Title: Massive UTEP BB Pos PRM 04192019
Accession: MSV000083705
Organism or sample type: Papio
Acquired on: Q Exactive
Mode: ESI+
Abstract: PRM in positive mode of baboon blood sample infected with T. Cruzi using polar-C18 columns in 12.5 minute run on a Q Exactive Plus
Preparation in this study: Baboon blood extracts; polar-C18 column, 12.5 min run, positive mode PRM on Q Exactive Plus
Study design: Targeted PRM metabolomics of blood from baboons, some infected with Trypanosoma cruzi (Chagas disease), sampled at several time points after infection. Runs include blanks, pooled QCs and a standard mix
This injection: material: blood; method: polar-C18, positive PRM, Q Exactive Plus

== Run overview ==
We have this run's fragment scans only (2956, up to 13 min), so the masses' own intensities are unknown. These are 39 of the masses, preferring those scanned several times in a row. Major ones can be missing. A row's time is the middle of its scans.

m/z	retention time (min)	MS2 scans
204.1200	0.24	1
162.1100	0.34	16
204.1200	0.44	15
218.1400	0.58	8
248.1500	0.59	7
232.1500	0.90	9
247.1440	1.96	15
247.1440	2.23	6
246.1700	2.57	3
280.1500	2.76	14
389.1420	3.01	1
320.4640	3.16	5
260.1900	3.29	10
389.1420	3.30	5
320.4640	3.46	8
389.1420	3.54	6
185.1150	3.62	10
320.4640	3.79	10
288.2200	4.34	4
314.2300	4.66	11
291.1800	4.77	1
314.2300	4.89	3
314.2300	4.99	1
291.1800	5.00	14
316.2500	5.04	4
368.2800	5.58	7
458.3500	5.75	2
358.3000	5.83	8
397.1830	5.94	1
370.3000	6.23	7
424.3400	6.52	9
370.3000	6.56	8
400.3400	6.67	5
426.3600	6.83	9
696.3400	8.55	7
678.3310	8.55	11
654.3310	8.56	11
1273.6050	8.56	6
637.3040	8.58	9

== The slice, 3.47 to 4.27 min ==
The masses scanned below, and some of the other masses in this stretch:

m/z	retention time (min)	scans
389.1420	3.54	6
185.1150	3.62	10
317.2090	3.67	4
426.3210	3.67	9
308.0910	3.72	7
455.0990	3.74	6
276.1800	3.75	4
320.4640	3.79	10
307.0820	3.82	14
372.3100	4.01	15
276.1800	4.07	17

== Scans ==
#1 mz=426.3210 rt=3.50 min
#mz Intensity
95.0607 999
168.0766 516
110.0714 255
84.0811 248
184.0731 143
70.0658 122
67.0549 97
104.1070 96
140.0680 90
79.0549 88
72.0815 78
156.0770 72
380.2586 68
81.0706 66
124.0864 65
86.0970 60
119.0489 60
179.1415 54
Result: By mass alone: 104.1070 C5H14NO+, 95.0607 C5H7N2+, 84.0811 C5H10N+, 70.0658 C4H8N+, 67.0549 C5H7+. Commonly read as 84.0811 (lysine or pipecolate immonium), though other structures fit. Formula: undetermined. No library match.

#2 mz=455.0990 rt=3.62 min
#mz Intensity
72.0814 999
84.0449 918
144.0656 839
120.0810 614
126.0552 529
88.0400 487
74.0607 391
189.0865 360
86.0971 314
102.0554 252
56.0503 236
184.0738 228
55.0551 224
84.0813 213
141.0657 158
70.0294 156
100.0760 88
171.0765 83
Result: By mass alone: 120.0810 C8H10N+, 88.0400 C3H6NO2+, 84.0449 C4H6NO+, 74.0607 C3H8NO+, 72.0814 C4H10N+. Commonly read as 120.0810 (phenylalanine immonium), 84.0449 (glutamate or glutamine fragment), though other structures fit. Formula: undetermined. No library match.

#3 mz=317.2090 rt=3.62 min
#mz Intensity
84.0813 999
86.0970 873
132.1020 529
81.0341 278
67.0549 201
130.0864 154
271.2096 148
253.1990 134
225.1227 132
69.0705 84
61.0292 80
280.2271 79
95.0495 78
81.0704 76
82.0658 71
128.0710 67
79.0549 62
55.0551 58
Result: By mass alone: 86.0970 C5H12N+, 84.0813 C5H10N+, 69.0705 C5H9+, 67.0549 C5H7+, 61.0292 C2H5O2+. Commonly read as 86.0970 (leucine or isoleucine immonium), 84.0813 (lysine or pipecolate immonium), though other structures fit. Formula: undetermined. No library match.

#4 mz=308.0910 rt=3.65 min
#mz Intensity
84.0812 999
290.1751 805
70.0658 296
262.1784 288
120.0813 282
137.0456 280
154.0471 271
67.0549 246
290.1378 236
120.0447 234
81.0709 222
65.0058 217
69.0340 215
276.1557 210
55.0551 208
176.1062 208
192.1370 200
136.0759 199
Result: By mass alone: 120.0813 C8H10N+, 84.0812 C5H10N+, 81.0709 C6H9+, 70.0658 C4H8N+, 67.0549 C5H7+. Commonly read as 120.0813 (phenylalanine immonium), 84.0812 (lysine or pipecolate immonium), 70.0658 (proline immonium), though other structures fit. Formula: undetermined. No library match.

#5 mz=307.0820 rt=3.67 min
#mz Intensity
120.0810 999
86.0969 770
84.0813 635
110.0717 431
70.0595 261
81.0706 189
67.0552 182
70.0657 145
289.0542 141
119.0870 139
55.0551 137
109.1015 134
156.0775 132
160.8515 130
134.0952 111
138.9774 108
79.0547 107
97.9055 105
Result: By mass alone: 120.0810 C8H10N+, 86.0969 C5H12N+, 84.0813 C5H10N+, 81.0706 C6H9+, 67.0552 C5H7+. Commonly read as 120.0810 (phenylalanine immonium), 86.0969 (leucine or isoleucine immonium), 84.0813 (lysine or pipecolate immonium), though other structures fit. Formula: undetermined. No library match.

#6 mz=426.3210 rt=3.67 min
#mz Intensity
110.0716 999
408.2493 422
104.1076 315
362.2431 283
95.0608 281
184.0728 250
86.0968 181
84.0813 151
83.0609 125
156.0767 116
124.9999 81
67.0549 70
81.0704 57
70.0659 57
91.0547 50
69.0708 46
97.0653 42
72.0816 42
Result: Best ion formula, uncertain: C24H44NO5+. This spectrum alone may not be enough to confirm it.

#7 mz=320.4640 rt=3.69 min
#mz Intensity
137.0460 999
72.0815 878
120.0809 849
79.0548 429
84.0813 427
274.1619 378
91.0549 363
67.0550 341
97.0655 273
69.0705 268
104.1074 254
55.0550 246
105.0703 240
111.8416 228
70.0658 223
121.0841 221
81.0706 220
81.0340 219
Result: By mass alone: 120.0809 C8H10N+, 91.0549 C7H7+, 84.0813 C5H10N+, 79.0548 C6H7+, 72.0815 C4H10N+. Commonly read as 120.0809 (phenylalanine immonium), 91.0549 (benzyl or tropylium), 84.0813 (lysine or pipecolate immonium), though other structures fit. Formula: undetermined. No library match.

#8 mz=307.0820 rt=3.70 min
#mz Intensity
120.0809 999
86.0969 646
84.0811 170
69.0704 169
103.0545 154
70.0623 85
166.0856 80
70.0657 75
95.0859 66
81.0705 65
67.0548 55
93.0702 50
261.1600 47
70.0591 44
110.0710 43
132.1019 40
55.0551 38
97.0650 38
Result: By mass alone: 120.0809 C8H10N+, 103.0545 C8H7+, 86.0969 C5H12N+, 84.0811 C5H10N+, 69.0704 C5H9+. Commonly read as 120.0809 (phenylalanine immonium), 86.0969 (leucine or isoleucine immonium), 84.0811 (lysine or pipecolate immonium), though other structures fit. Formula: undetermined. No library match.

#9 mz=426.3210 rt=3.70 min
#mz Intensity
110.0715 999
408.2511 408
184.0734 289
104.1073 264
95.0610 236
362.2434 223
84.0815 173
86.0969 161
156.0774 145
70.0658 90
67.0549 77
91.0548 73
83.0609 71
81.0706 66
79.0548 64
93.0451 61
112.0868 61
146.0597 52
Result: Best ion formula, uncertain: C24H44NO5+. This spectrum alone may not be enough to confirm it.

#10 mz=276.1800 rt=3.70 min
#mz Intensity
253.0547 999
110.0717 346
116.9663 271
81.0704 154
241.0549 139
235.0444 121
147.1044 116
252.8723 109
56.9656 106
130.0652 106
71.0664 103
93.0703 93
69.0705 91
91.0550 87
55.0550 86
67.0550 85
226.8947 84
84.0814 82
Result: By mass alone: 130.0652 C9H8N+, 93.0703 C7H9+, 91.0550 C7H7+, 81.0704 C6H9+, 69.0705 C5H9+. Formula: undetermined. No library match.

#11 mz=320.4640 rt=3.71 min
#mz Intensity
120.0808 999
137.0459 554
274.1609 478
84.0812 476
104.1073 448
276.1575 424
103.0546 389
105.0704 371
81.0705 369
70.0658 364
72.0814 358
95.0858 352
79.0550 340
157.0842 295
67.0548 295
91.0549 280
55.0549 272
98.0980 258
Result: By mass alone: 105.0704 C8H9+, 104.1073 C5H14NO+, 103.0546 C8H7+, 84.0812 C5H10N+, 81.0705 C6H9+. Commonly read as 104.1073 (choline), 84.0812 (lysine or pipecolate immonium), though other structures fit. Formula: undetermined. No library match.

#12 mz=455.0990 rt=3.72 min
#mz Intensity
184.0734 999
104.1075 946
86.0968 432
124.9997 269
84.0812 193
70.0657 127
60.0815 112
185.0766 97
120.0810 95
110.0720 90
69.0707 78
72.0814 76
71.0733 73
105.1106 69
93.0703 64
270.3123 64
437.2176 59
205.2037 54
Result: By mass alone: 104.1075 C5H14NO+, 86.0968 C5H12N+, 84.0812 C5H10N+, 70.0657 C4H8N+, 60.0815 C3H10N+. Commonly read as 104.1075 (choline), 84.0812 (lysine or pipecolate immonium), though other structures fit. Formula: undetermined. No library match.

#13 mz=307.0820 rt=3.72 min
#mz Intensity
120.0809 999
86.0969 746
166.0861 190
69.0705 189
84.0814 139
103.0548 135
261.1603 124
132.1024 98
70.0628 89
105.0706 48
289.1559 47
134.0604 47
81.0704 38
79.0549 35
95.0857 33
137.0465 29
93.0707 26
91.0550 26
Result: Best ion formula, uncertain: C16H11N4O3+. This spectrum alone may not be enough to confirm it.

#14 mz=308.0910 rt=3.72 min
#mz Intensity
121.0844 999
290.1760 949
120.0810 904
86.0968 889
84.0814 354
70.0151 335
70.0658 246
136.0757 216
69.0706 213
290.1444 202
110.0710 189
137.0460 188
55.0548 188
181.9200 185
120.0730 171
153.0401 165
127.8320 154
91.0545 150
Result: By mass alone: 120.0810 C8H10N+, 86.0968 C5H12N+, 84.0814 C5H10N+, 70.0658 C4H8N+, 69.0706 C5H9+. Commonly read as 120.0810 (phenylalanine immonium), 86.0968 (leucine or isoleucine immonium), 84.0814 (lysine or pipecolate immonium), though other structures fit. Formula: undetermined. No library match.

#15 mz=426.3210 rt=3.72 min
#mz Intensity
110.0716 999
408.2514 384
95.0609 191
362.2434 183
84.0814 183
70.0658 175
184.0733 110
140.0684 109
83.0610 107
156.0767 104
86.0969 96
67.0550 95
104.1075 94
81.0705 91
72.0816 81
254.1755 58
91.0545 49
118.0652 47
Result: By mass alone: 95.0609 C5H7N2+, 86.0969 C5H12N+, 84.0814 C5H10N+, 83.0610 C4H7N2+, 70.0658 C4H8N+. Commonly read as 84.0814 (lysine or pipecolate immonium), 70.0658 (proline immonium), though other structures fit. Formula: undetermined. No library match.

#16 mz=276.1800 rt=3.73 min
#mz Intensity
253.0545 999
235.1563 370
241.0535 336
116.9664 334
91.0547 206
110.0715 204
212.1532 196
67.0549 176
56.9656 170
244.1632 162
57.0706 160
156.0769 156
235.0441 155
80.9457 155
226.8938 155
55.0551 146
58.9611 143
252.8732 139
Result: Best ion formula, uncertain: C13H26NO5+. This spectrum alone may not be enough to confirm it.

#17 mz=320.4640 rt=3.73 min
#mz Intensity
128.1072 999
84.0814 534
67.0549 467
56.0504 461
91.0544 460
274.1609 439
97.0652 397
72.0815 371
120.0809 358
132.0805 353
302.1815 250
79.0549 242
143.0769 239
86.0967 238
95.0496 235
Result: By mass alone: 91.0544 C7H7+, 84.0814 C5H10N+, 72.0815 C4H10N+, 67.0549 C5H7+, 56.0504 C3H6N+. Commonly read as 91.0544 (benzyl or tropylium), 84.0814 (lysine or pipecolate immonium), though other structures fit. Formula: undetermined. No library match.

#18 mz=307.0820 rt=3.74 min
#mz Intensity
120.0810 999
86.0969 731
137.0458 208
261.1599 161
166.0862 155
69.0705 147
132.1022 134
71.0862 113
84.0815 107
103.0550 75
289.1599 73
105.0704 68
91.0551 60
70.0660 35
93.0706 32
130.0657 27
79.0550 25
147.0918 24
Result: Best ion formula, uncertain: C16H11N4O3+. This spectrum alone may not be enough to confirm it.

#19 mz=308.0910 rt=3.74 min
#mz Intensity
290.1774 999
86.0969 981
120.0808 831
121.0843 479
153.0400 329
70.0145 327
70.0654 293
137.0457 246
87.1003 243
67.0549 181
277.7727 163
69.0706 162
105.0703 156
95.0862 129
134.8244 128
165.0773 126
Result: By mass alone: 105.0703 C8H9+, 86.0969 C5H12N+, 70.0654 C4H8N+, 69.0706 C5H9+, 67.0549 C5H7+. Commonly read as 86.0969 (leucine or isoleucine immonium), 70.0654 (proline immonium), though other structures fit. Formula: undetermined. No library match.

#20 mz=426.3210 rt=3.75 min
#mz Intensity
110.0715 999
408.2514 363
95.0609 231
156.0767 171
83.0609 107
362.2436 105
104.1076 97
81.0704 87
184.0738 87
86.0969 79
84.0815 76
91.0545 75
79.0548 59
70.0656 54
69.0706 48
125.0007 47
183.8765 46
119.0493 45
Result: By mass alone: 104.1076 C5H14NO+, 95.0609 C5H7N2+, 86.0969 C5H12N+, 83.0609 C4H7N2+, 81.0704 C6H9+. Formula: undetermined. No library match.

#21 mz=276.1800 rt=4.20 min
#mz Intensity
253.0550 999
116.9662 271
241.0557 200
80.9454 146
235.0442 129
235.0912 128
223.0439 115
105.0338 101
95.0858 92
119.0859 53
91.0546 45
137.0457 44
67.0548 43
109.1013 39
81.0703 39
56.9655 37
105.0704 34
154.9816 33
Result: Best ion formula, uncertain: C13H26NO5+. This spectrum alone may not be enough to confirm it. Much of the strong signal is not assigned to this ion.

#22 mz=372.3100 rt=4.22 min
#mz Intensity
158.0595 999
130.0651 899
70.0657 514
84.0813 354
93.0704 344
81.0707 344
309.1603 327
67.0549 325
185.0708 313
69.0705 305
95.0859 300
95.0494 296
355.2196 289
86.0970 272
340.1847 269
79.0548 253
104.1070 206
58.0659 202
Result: Best ion formula, uncertain: C21H42NO4+. This scan alone may not settle the call.

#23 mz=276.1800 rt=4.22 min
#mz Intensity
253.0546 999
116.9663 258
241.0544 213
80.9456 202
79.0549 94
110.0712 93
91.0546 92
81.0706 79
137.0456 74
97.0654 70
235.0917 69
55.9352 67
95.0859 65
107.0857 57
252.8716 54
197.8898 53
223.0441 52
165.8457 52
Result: By mass alone: 107.0857 C8H11+, 95.0859 C7H11+, 91.0546 C7H7+, 81.0706 C6H9+, 79.0549 C6H7+. Formula: undetermined. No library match.

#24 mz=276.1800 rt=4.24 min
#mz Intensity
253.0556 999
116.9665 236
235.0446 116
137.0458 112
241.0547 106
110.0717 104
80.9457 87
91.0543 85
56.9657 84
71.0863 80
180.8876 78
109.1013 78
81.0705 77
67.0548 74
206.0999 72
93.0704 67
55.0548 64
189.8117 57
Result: By mass alone: 109.1013 C8H13+, 91.0543 C7H7+, 81.0705 C6H9+, 71.0863 C5H11+, 67.0548 C5H7+. Formula: undetermined. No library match.

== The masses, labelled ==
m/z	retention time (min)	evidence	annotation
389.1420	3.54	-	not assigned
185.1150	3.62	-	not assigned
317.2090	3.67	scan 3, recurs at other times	not assigned (perhaps background, or a peak's tail)
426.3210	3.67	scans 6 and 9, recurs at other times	tentatively C24H44NO5+ (perhaps background, or a peak's tail)
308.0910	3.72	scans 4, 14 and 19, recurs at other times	not assigned (perhaps background, or a peak's tail)
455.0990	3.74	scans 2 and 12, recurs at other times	not assigned (perhaps background, or a peak's tail)
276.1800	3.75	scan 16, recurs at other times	tentatively C13H26NO5+ (perhaps background, or a peak's tail)
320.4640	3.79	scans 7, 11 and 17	not assigned
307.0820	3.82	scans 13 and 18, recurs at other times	tentatively C16H11N4O3+ (perhaps background, or a peak's tail)
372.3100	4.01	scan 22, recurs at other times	tentatively C21H42NO4+ (perhaps background, or a peak's tail)
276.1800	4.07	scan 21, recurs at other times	tentatively C13H26NO5+ (the spectrum may be mixed) (perhaps background, or a peak's tail)